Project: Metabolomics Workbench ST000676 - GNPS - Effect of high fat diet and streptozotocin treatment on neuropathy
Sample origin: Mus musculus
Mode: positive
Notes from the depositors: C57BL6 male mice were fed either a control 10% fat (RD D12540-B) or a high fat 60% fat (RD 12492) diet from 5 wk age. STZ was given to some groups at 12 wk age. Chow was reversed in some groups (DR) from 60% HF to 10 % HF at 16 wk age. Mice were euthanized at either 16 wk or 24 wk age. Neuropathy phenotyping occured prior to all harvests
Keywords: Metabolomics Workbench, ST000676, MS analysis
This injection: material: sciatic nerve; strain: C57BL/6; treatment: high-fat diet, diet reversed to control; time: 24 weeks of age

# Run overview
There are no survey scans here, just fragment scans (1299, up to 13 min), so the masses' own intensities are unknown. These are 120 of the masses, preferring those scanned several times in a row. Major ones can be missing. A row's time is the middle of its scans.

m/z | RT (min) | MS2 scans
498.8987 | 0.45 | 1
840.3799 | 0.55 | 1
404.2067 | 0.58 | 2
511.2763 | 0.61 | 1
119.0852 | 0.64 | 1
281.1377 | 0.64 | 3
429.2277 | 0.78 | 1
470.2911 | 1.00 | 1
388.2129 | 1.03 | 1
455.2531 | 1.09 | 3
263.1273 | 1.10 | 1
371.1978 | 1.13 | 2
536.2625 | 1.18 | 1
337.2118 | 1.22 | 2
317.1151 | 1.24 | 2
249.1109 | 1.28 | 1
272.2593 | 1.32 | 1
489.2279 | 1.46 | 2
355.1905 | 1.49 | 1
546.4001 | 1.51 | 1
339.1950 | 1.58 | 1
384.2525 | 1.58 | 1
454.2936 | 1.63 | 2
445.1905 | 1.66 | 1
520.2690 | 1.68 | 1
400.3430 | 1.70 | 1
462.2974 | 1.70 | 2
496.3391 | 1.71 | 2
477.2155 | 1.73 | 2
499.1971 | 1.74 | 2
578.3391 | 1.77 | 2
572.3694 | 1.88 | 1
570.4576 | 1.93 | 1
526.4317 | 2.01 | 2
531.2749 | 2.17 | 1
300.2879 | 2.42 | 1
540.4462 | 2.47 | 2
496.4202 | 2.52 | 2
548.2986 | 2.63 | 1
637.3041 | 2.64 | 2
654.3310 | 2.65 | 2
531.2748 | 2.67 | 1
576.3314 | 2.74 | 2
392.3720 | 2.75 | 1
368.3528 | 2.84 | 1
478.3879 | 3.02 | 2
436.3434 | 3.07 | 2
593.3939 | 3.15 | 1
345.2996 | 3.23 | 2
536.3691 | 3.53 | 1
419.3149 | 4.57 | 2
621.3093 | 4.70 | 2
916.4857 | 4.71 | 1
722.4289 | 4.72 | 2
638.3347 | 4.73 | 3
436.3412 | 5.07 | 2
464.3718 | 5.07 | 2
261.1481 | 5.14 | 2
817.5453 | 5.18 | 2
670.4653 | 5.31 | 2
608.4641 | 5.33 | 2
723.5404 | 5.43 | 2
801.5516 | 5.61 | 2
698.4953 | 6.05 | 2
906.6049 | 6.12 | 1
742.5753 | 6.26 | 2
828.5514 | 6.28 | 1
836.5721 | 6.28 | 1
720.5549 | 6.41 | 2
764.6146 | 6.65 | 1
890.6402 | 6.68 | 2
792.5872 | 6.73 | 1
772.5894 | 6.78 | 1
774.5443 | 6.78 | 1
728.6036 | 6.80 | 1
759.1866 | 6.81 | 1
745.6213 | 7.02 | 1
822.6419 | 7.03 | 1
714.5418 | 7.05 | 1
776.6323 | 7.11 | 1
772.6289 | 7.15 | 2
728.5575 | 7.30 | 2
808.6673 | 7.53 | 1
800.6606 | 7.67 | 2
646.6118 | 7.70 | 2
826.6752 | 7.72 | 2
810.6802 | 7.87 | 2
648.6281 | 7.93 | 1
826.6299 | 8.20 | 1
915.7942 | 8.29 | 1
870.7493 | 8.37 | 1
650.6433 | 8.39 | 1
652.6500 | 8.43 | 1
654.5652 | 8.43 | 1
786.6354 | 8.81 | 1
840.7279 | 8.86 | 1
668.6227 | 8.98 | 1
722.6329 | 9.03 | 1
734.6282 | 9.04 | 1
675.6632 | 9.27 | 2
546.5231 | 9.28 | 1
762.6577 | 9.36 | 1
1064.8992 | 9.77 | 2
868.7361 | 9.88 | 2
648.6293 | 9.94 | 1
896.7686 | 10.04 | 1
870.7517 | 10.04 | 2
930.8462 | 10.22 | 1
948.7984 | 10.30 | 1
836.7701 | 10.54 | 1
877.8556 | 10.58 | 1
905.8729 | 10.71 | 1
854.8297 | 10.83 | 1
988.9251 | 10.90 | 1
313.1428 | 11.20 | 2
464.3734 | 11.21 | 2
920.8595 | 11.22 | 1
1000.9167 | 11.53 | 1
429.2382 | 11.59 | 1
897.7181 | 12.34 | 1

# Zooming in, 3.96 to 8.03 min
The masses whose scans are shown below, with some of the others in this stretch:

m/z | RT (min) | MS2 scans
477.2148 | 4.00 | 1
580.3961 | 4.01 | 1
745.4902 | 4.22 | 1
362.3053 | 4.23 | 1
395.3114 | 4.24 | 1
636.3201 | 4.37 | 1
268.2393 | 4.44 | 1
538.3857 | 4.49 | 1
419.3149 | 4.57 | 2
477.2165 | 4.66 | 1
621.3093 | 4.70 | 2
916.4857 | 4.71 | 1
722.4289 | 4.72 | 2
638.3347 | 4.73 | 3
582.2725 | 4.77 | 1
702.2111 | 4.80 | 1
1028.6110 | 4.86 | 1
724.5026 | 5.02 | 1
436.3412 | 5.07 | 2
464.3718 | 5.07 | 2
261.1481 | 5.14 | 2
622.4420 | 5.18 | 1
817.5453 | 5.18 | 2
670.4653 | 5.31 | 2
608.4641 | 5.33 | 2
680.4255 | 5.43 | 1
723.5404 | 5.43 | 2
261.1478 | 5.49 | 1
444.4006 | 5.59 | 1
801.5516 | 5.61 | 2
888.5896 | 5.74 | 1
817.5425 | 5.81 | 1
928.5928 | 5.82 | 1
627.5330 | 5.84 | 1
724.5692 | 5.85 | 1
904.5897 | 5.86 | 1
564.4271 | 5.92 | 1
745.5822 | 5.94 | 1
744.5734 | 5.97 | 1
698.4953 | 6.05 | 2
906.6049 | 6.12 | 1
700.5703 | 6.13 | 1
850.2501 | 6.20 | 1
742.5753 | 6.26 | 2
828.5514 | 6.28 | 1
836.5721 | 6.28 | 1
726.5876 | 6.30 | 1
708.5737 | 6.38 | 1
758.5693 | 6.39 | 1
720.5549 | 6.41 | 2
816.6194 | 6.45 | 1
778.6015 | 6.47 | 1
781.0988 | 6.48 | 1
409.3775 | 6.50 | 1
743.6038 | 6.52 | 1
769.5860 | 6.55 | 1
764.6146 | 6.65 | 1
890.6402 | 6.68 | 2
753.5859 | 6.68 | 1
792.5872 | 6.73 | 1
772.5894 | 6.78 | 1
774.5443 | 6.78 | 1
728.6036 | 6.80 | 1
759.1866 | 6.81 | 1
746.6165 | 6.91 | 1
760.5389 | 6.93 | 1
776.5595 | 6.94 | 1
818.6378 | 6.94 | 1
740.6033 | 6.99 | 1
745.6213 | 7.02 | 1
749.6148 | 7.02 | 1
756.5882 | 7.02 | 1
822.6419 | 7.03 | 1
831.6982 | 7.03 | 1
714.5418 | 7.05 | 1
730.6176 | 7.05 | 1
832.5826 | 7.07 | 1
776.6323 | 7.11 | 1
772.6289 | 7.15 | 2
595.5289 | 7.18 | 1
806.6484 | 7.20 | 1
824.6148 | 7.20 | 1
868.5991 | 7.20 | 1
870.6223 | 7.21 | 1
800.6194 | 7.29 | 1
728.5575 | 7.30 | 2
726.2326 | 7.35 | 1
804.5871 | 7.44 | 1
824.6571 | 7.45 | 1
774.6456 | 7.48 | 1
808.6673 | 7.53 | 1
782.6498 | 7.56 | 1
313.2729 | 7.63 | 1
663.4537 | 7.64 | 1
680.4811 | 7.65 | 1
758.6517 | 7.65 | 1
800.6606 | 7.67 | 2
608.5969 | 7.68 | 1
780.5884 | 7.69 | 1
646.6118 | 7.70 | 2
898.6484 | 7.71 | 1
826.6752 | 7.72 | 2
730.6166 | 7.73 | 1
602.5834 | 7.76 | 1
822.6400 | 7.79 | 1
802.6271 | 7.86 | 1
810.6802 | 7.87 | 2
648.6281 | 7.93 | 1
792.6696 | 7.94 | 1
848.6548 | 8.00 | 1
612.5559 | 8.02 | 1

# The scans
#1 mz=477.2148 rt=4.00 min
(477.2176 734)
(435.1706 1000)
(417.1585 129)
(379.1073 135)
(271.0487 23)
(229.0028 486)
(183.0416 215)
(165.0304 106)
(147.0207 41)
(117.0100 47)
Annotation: Assigned ions: 435.1706 C19H33O7P2+, 417.1585 C19H31O6P2+, 379.1073 C15H25O7P2+, 229.0028 C5H11O6P2+. Ion formula probably C22H39O7P2+.

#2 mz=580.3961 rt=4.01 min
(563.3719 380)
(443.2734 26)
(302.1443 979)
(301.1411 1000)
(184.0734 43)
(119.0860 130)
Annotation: Precursor loses NH3 to 563.3719. By mass alone: 119.0860 C9H11+. Tentative formulas, best first: C29H59NO8P+, score 0.70.

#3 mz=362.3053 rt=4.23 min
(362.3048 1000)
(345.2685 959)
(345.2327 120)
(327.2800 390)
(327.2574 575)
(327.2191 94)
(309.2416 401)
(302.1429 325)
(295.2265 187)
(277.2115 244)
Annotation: Ion formula probably C23H40NO2+.

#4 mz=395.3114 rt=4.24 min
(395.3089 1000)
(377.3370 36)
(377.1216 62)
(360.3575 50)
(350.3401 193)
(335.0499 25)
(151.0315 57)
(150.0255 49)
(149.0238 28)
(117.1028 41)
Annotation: By mass alone: 117.1028 C5H13N2O+.

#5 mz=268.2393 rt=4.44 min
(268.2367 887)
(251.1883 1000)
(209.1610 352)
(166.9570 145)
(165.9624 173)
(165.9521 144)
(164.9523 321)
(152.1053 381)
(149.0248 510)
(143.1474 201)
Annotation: Unassigned.

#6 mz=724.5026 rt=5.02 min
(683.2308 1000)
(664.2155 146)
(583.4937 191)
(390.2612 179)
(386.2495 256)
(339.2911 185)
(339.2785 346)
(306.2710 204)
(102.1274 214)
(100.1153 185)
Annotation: By mass alone: 102.1274 C6H16N+.

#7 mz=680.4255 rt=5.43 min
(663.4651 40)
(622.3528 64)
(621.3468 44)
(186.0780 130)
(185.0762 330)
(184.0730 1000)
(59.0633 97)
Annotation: Precursor ion composition C37H63NO8P+; no structure assigned.

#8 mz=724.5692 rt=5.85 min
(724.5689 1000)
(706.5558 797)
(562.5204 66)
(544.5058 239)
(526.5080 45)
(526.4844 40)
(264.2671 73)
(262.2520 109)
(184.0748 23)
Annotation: Precursor loses C6H12O6 to 544.5058. The ion is C42H78NO8+.

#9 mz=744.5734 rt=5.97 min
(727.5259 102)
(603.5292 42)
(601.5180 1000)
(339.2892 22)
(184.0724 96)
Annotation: Tentative formulas, best first: C43H79NNaO7+, score 0.10.

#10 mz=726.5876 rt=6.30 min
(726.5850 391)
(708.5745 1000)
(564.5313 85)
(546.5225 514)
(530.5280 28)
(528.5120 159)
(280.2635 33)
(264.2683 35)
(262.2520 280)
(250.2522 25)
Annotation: Precursor loses H2O to 708.5745, C6H12O6 to 546.5225. A weak lead: HexCer 36:2;O2, C42H79NO8, [M+H]+.

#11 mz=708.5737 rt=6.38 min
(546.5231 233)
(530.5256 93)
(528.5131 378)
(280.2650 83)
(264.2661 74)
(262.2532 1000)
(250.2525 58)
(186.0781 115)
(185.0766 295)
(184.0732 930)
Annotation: Comes out with scan 10, and the two masses fit one molecule, C42H79NO8, as [M+H]+ there and [M+H-H2O]+ here. Going by this scan only: Precursor loses C6H10O5 to 546.5231, C6H12O6 to 528.5131.

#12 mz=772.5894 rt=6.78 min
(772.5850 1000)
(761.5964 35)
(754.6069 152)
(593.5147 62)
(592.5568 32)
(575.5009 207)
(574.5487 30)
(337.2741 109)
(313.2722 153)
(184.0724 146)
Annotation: Fragments: 575.5009 C37H67O4+, 313.2722 C19H37O3+. Fragments are those of a monogalactosyldiacylglycerol. Mass fits MGDG 16:0_18:2, C43H78O10, as [M+NH4]+. Double-bond positions are not determined.

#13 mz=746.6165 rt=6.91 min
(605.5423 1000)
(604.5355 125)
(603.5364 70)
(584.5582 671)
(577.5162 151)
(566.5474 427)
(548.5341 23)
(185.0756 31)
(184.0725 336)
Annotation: Tentative formulas, best first: C41H85N3O6P+, score 0.45.

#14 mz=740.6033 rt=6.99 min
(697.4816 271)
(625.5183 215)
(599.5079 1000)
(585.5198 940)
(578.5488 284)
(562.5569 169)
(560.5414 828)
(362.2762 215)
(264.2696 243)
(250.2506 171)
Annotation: Assigned ions: 625.5183 C41H69O4+, 578.5488 C37H72NO3+, 560.5414 C37H70NO2+, 264.2696 C18H34N+. [M+H]+ of HexCer 37:2;O2, C43H81NO8.

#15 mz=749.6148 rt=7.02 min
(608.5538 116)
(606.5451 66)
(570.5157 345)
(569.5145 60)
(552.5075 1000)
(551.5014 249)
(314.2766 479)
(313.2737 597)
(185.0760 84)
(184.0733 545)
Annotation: A weak lead: PC O-33:1, C41H82NO7P, [M+NH4]+.

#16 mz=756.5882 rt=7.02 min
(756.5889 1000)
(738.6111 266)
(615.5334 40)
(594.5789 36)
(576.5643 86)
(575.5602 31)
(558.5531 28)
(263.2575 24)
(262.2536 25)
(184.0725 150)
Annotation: Ion formula probably C43H83NO7P+.

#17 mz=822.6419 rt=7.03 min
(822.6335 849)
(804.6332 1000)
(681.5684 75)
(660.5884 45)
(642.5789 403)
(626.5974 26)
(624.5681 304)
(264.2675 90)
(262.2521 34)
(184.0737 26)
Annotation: Precursor loses H2O to 804.6332, C6H12O6 to 642.5789.

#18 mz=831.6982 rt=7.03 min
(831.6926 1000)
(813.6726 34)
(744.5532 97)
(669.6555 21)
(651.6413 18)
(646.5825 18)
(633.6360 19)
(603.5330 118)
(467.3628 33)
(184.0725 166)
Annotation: Assigned product ions: 467.3628 C23H52N2O5P+, 184.0725 C5H15NO4P+. Ion formula probably C47H96N2O7P+.

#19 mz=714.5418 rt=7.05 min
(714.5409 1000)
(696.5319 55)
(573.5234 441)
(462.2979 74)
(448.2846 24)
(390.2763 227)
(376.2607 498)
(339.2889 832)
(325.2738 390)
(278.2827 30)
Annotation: Precursor loses C2H8NO4P to 573.5234. Ion formula probably C40H77NO7P+.

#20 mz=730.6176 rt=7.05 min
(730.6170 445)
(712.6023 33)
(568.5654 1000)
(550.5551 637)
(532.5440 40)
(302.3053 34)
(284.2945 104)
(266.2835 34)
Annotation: Precursor loses C6H10O5 to 568.5654, C6H12O6 to 550.5551. Probably HexCer 36:0;O2, C42H83NO8, as [M+H]+.

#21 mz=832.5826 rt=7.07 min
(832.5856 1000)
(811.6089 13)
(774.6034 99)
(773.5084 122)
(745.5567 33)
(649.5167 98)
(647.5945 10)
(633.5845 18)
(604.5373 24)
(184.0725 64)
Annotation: Precursor loses C3H9N to 773.5084. Ion C46H84NNaO8P+, likely [M+Na]+ of C46H84NO8P; structure open. Class: Glycerophospholipids. A better scan would help confirm this.

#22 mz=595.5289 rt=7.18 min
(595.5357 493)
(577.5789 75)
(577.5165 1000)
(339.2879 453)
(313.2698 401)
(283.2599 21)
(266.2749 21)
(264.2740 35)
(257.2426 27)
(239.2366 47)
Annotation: Precursor loses H2O to 577.5165. Ion C37H71O5+, likely [M+H]+ of C37H70O5; structure open. Class: Glycerolipids. A better scan would help confirm this.

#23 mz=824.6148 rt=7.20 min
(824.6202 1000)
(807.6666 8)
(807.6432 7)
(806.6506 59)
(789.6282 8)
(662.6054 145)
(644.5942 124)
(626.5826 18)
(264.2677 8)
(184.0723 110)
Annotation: Peaks explained: 662.6054 C42H80NO4+, 644.5942 C42H78NO3+, 184.0723 C5H15NO4P+. Ion formula probably C47H87NO8P+.

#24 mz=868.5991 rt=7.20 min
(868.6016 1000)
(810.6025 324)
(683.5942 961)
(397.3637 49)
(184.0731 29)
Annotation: Ion C48H87NO10P+, likely [M+H]+ of C48H86NO10P; structure open.

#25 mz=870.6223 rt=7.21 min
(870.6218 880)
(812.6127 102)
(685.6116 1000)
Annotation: Assigned product ions: 812.6127 C46H87NO8P+, 685.6116 C45H81O4+. A weak lead: PS 42:3, C48H88NO10P, [M+H]+.

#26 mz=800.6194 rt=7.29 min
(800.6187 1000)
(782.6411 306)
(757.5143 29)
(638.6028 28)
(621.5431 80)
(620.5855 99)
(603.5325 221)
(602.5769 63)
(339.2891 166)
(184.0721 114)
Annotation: Assigned product ions: 603.5325 C39H71O4+, 339.2891 C21H39O3+. MGDG 18:1_18:1, C45H82O10, [M+NH4]+; monogalactosyldiacylglycerol by its class-specific fragments. Double-bond positions are not determined.

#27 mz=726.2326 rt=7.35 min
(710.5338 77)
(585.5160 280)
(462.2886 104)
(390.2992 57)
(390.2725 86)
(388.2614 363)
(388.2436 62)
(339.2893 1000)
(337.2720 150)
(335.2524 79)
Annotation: No annotation.

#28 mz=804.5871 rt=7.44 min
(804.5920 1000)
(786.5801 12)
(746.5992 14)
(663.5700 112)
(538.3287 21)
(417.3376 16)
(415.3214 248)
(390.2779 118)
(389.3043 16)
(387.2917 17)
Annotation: Precursor loses C2H8NO4P to 663.5700. Peaks explained: 538.3287 C29H49NO6P+, 415.3214 C27H43O3+. A weak lead: PE O-42:7, C47H82NO7P, [M+H]+.

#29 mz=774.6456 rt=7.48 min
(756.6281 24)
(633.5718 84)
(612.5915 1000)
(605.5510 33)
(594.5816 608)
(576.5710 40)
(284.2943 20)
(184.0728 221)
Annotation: Precursor loses C6H10O5 to 612.5915, C6H12O6 to 594.5816. Assigned ions: 612.5915 C38H78NO4+, 594.5816 C38H76NO3+. Probably HexCer 38:0;O3, C44H87NO9, as [M+H]+.

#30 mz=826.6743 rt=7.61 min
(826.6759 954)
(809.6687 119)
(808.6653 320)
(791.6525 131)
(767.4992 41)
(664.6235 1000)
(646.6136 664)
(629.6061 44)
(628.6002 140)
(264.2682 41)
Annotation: Precursor loses H2O to 808.6653, C6H10O5 to 664.6235, C6H12O6 to 646.6136. A weak lead: HexCer 42:2;O3, C48H91NO9, [M+H]+.

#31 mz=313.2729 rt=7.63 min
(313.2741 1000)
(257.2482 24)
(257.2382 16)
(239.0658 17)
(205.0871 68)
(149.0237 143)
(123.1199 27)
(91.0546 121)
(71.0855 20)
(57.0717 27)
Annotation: The ion is C19H37O3+.

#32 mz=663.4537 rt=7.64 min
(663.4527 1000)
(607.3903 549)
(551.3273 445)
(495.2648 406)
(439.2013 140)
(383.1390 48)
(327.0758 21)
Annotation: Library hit: Tris(2,4-di-tert-butylphenyl)phosphate; C42H63O4P; [M+H]+; CC(C)(C)c1ccc(OP(=O)(Oc2ccc(C(C)(C)C)cc2C(C)(C)C)Oc2ccc(C(C)(C)C)cc2C(C)(C)C)c(C(C)(C)C)c1. Class: Organic acids and derivatives / Organic phosphoric acids and derivatives.

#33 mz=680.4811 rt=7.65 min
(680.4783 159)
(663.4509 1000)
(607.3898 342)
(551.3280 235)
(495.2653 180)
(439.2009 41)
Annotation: Appears at about the same time as scan 32, and the two masses fit one molecule, C42H63O4P, as [M+H]+ there and [M+NH4]+ here. Tentatively Tris(2,4-di-tert-butylphenyl)phosphate, CC(C)(C)c1ccc(OP(=O)(Oc2ccc(C(C)(C)C)cc2C(C)(C)C)Oc2ccc(C(C)(C)C)cc2C(C)(C)C)c(C(C)(C)C)c1 (C42H63O4P, [M+NH4]+). Class: Organic phosphoric acids and derivatives.
Ranked candidates for C42H63O4P [M+NH4]+: Tris(2,4-di-tert-butylphenyl)phosphate, CC(C)(C)c1ccc(OP(=O)(Oc2ccc(C(C)(C)C)cc2C(C)(C)C)Oc2ccc(C(C)(C)C)cc2C(C)(C)C)c(C(C)(C)C)c1 (61%); tris(3,5-ditert-butylphenyl) phosphate, CC(C)(C)c1cc(OP(=O)(Oc2cc(C(C)(C)C)cc(C(C)(C)C)c2)Oc2cc(C(C)(C)C)cc(C(C)(C)C)c2)cc(C(C)(C)C)c1 (4%); not listed (35%)

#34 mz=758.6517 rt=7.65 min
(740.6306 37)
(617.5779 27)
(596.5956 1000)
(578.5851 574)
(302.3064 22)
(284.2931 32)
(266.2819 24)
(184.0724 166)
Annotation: Probably HexCer 38:0;O2, C44H87NO8, as [M+H]+.

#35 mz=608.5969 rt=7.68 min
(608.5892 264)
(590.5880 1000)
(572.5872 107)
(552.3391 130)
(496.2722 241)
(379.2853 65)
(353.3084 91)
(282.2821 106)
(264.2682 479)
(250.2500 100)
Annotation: Precursor loses H2O to 590.5880. Ion C39H78NO3+, likely [M+H]+ of C39H77NO3; structure open. Class: Sphingolipids.

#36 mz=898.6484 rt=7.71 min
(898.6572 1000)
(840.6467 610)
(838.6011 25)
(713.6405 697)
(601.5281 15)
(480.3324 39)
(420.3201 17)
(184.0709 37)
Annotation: [M+H]+ of PS 44:3, C50H92NO10P (rule-based lipid annotation). Sum composition; the individual chains are not resolved.

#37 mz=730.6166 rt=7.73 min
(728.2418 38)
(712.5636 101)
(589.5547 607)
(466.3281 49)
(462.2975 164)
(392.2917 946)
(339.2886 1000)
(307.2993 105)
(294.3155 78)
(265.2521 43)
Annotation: Tentative formulas, best first: C42H84NO8+, score 0.69. If right, neutral C42H83NO8, [M+H]+.

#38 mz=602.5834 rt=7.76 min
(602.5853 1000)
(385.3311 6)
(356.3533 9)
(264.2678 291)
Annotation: A weak lead: Cer 40:2;O2, C40H77NO3, [M+H-H2O]+.

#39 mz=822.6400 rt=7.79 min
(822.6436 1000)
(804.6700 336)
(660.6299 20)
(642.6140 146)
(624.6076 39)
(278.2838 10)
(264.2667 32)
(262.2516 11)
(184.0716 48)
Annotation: The ion is C46H89NNaO9+. This ion alone may not settle the call.

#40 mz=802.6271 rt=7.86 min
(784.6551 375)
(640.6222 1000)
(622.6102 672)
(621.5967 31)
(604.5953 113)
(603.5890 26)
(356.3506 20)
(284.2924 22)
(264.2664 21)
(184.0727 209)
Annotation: Ion C45H89NO8P+, likely [M+H]+ of C45H88NO8P; structure open.

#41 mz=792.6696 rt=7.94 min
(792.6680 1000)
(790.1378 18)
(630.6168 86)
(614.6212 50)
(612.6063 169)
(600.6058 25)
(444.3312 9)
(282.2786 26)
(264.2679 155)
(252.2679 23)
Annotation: Precursor loses C6H10O5 to 630.6168, C6H12O6 to 612.6063. A weak lead: HexCer 42:2;O2, C48H91NO8, [M+H-H2O]+.

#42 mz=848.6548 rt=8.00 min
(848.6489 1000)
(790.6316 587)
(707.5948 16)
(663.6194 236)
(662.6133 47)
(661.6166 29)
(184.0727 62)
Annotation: Ion formula probably C50H91NO7P+. This ion alone may not settle the call.

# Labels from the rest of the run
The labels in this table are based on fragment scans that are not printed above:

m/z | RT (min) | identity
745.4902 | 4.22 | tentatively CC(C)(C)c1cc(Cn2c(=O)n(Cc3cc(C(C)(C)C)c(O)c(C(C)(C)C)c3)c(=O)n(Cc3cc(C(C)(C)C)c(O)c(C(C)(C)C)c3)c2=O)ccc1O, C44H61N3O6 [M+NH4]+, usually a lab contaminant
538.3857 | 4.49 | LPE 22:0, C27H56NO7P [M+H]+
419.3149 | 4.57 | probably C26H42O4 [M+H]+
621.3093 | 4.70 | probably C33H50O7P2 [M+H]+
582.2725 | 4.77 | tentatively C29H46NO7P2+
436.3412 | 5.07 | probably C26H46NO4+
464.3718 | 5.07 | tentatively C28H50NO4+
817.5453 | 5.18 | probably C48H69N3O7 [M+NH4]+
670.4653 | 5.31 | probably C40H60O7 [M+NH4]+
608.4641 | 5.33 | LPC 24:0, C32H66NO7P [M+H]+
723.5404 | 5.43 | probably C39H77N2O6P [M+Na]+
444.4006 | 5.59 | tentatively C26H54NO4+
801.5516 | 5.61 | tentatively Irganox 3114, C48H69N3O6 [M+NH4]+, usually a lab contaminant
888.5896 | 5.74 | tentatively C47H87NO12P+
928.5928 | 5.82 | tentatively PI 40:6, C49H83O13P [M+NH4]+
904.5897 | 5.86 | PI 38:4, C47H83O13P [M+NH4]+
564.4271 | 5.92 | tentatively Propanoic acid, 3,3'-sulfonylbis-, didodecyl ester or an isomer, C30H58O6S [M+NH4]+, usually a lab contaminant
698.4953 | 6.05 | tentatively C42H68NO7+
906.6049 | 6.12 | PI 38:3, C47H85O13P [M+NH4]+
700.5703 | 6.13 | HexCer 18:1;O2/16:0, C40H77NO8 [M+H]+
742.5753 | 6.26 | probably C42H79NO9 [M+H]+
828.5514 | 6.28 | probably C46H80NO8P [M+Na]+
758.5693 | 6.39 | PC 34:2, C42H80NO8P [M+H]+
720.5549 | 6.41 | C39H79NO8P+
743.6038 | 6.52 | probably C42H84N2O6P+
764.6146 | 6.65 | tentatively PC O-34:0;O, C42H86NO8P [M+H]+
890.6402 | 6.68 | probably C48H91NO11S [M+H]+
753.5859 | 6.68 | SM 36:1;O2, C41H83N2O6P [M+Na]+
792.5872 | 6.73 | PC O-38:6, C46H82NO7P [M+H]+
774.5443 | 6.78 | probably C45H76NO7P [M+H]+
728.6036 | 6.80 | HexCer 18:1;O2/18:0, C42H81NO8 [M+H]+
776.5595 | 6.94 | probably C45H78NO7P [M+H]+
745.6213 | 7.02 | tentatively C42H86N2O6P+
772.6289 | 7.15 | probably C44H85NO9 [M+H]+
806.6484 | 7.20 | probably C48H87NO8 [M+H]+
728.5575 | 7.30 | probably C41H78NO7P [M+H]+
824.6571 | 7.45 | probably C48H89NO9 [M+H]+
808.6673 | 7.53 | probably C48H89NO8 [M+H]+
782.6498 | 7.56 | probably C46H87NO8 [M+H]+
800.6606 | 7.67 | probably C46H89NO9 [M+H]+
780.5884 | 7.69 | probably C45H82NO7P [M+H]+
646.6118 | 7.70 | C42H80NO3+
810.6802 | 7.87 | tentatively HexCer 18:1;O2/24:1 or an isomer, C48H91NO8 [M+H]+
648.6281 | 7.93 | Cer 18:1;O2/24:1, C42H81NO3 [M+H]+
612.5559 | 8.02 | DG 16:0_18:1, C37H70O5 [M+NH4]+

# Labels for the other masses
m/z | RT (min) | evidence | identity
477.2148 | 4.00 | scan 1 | tentatively C22H39O7P2+
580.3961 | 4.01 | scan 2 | not assigned
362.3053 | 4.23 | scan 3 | tentatively C23H40NO2+
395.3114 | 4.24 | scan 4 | not assigned
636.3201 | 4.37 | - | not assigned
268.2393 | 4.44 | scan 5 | not assigned
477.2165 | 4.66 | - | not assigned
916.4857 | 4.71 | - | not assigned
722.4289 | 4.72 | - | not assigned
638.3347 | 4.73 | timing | probably [M+NH4]+ of the molecule that gives 621.3093 (C33H50O7P2)
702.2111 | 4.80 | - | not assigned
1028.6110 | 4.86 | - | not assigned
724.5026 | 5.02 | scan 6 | not assigned
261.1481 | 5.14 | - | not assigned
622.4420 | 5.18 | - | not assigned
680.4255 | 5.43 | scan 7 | C37H63NO8P+
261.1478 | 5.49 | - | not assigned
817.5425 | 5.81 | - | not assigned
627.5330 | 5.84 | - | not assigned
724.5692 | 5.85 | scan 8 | probably C42H78NO8+
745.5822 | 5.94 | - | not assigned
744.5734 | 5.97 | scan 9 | not assigned
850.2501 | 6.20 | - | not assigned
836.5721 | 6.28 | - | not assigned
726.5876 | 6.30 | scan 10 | tentatively HexCer 36:2;O2, C42H79NO8 [M+H]+
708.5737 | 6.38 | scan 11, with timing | probably [M+H-H2O]+ of the molecule that gives 726.5876 (tentatively HexCer 36:2;O2)
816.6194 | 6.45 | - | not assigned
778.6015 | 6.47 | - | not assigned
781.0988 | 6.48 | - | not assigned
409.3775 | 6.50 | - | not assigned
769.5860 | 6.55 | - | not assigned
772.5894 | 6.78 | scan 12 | MGDG 16:0_18:2, C43H78O10 [M+NH4]+
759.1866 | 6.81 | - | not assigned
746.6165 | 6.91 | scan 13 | not assigned
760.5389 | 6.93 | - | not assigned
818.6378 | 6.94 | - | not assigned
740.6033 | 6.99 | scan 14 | HexCer 37:2;O2, C43H81NO8 [M+H]+
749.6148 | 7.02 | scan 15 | tentatively PC O-33:1, C41H82NO7P [M+NH4]+
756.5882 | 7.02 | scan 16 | tentatively C43H83NO7P+
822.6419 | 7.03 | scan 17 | not assigned
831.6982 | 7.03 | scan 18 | tentatively C47H96N2O7P+
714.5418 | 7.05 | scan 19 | tentatively C40H77NO7P+
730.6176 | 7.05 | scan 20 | likely HexCer 36:0;O2, C42H83NO8 [M+H]+
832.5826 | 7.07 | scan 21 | probably C46H84NO8P [M+Na]+
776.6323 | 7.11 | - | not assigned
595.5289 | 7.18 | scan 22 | probably C37H70O5 [M+H]+
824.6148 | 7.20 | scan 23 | tentatively C47H87NO8P+
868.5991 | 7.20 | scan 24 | probably C48H86NO10P [M+H]+
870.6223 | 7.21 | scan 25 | tentatively PS 42:3, C48H88NO10P [M+H]+
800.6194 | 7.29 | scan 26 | MGDG 18:1_18:1, C45H82O10 [M+NH4]+
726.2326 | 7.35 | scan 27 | not assigned
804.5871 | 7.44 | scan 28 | tentatively PE O-42:7, C47H82NO7P [M+H]+
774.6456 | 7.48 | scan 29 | likely HexCer 38:0;O3, C44H87NO9 [M+H]+
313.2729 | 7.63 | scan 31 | probably C19H37O3+
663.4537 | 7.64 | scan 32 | putatively Tris(2,4-di-tert-butylphenyl)phosphate, C42H63O4P [M+H]+, usually a lab contaminant
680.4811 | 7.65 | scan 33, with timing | probably [M+NH4]+ of the molecule that gives 663.4537 (putatively Tris(2,4-di-tert-butylphenyl)phosphate), usually a lab contaminant
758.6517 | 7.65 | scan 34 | likely HexCer 38:0;O2, C44H87NO8 [M+H]+
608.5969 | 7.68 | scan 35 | probably C39H77NO3 [M+H]+
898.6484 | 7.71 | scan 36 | PS 44:3, C50H92NO10P [M+H]+
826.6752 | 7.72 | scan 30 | tentatively HexCer 42:2;O3, C48H91NO9 [M+H]+
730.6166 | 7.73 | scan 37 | not assigned
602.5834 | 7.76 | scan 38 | tentatively Cer 40:2;O2, C40H77NO3 [M+H-H2O]+
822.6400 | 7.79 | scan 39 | probably C46H89NNaO9+
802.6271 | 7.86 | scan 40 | probably C45H88NO8P [M+H]+
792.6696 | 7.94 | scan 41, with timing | probably [M+H-H2O]+ of the molecule that gives 810.6802 (tentatively HexCer 18:1;O2/24:1 or an isomer)
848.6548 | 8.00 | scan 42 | tentatively C50H91NO7P+

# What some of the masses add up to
- At 4.70 min, 2 masses probably come from one molecule, C33H50O7P2: 621.3093 [M+H]+ and 638.3347 [M+NH4]+.
- At 6.30 min, 2 masses probably come from one molecule, tentatively HexCer 36:2;O2 (C42H79NO8): 726.5876 [M+H]+ and 708.5737 [M+H-H2O]+.
- At 7.64 min, 2 masses probably come from one molecule, putatively Tris(2,4-di-tert-butylphenyl)phosphate (C42H63O4P), usually a lab contaminant: 663.4537 [M+H]+ and 680.4811 [M+NH4]+.
- At 7.87 min, 2 masses probably come from one molecule, tentatively HexCer 18:1;O2/24:1 or an isomer (C48H91NO8): 810.6802 [M+H]+ and 792.6696 [M+H-H2O]+.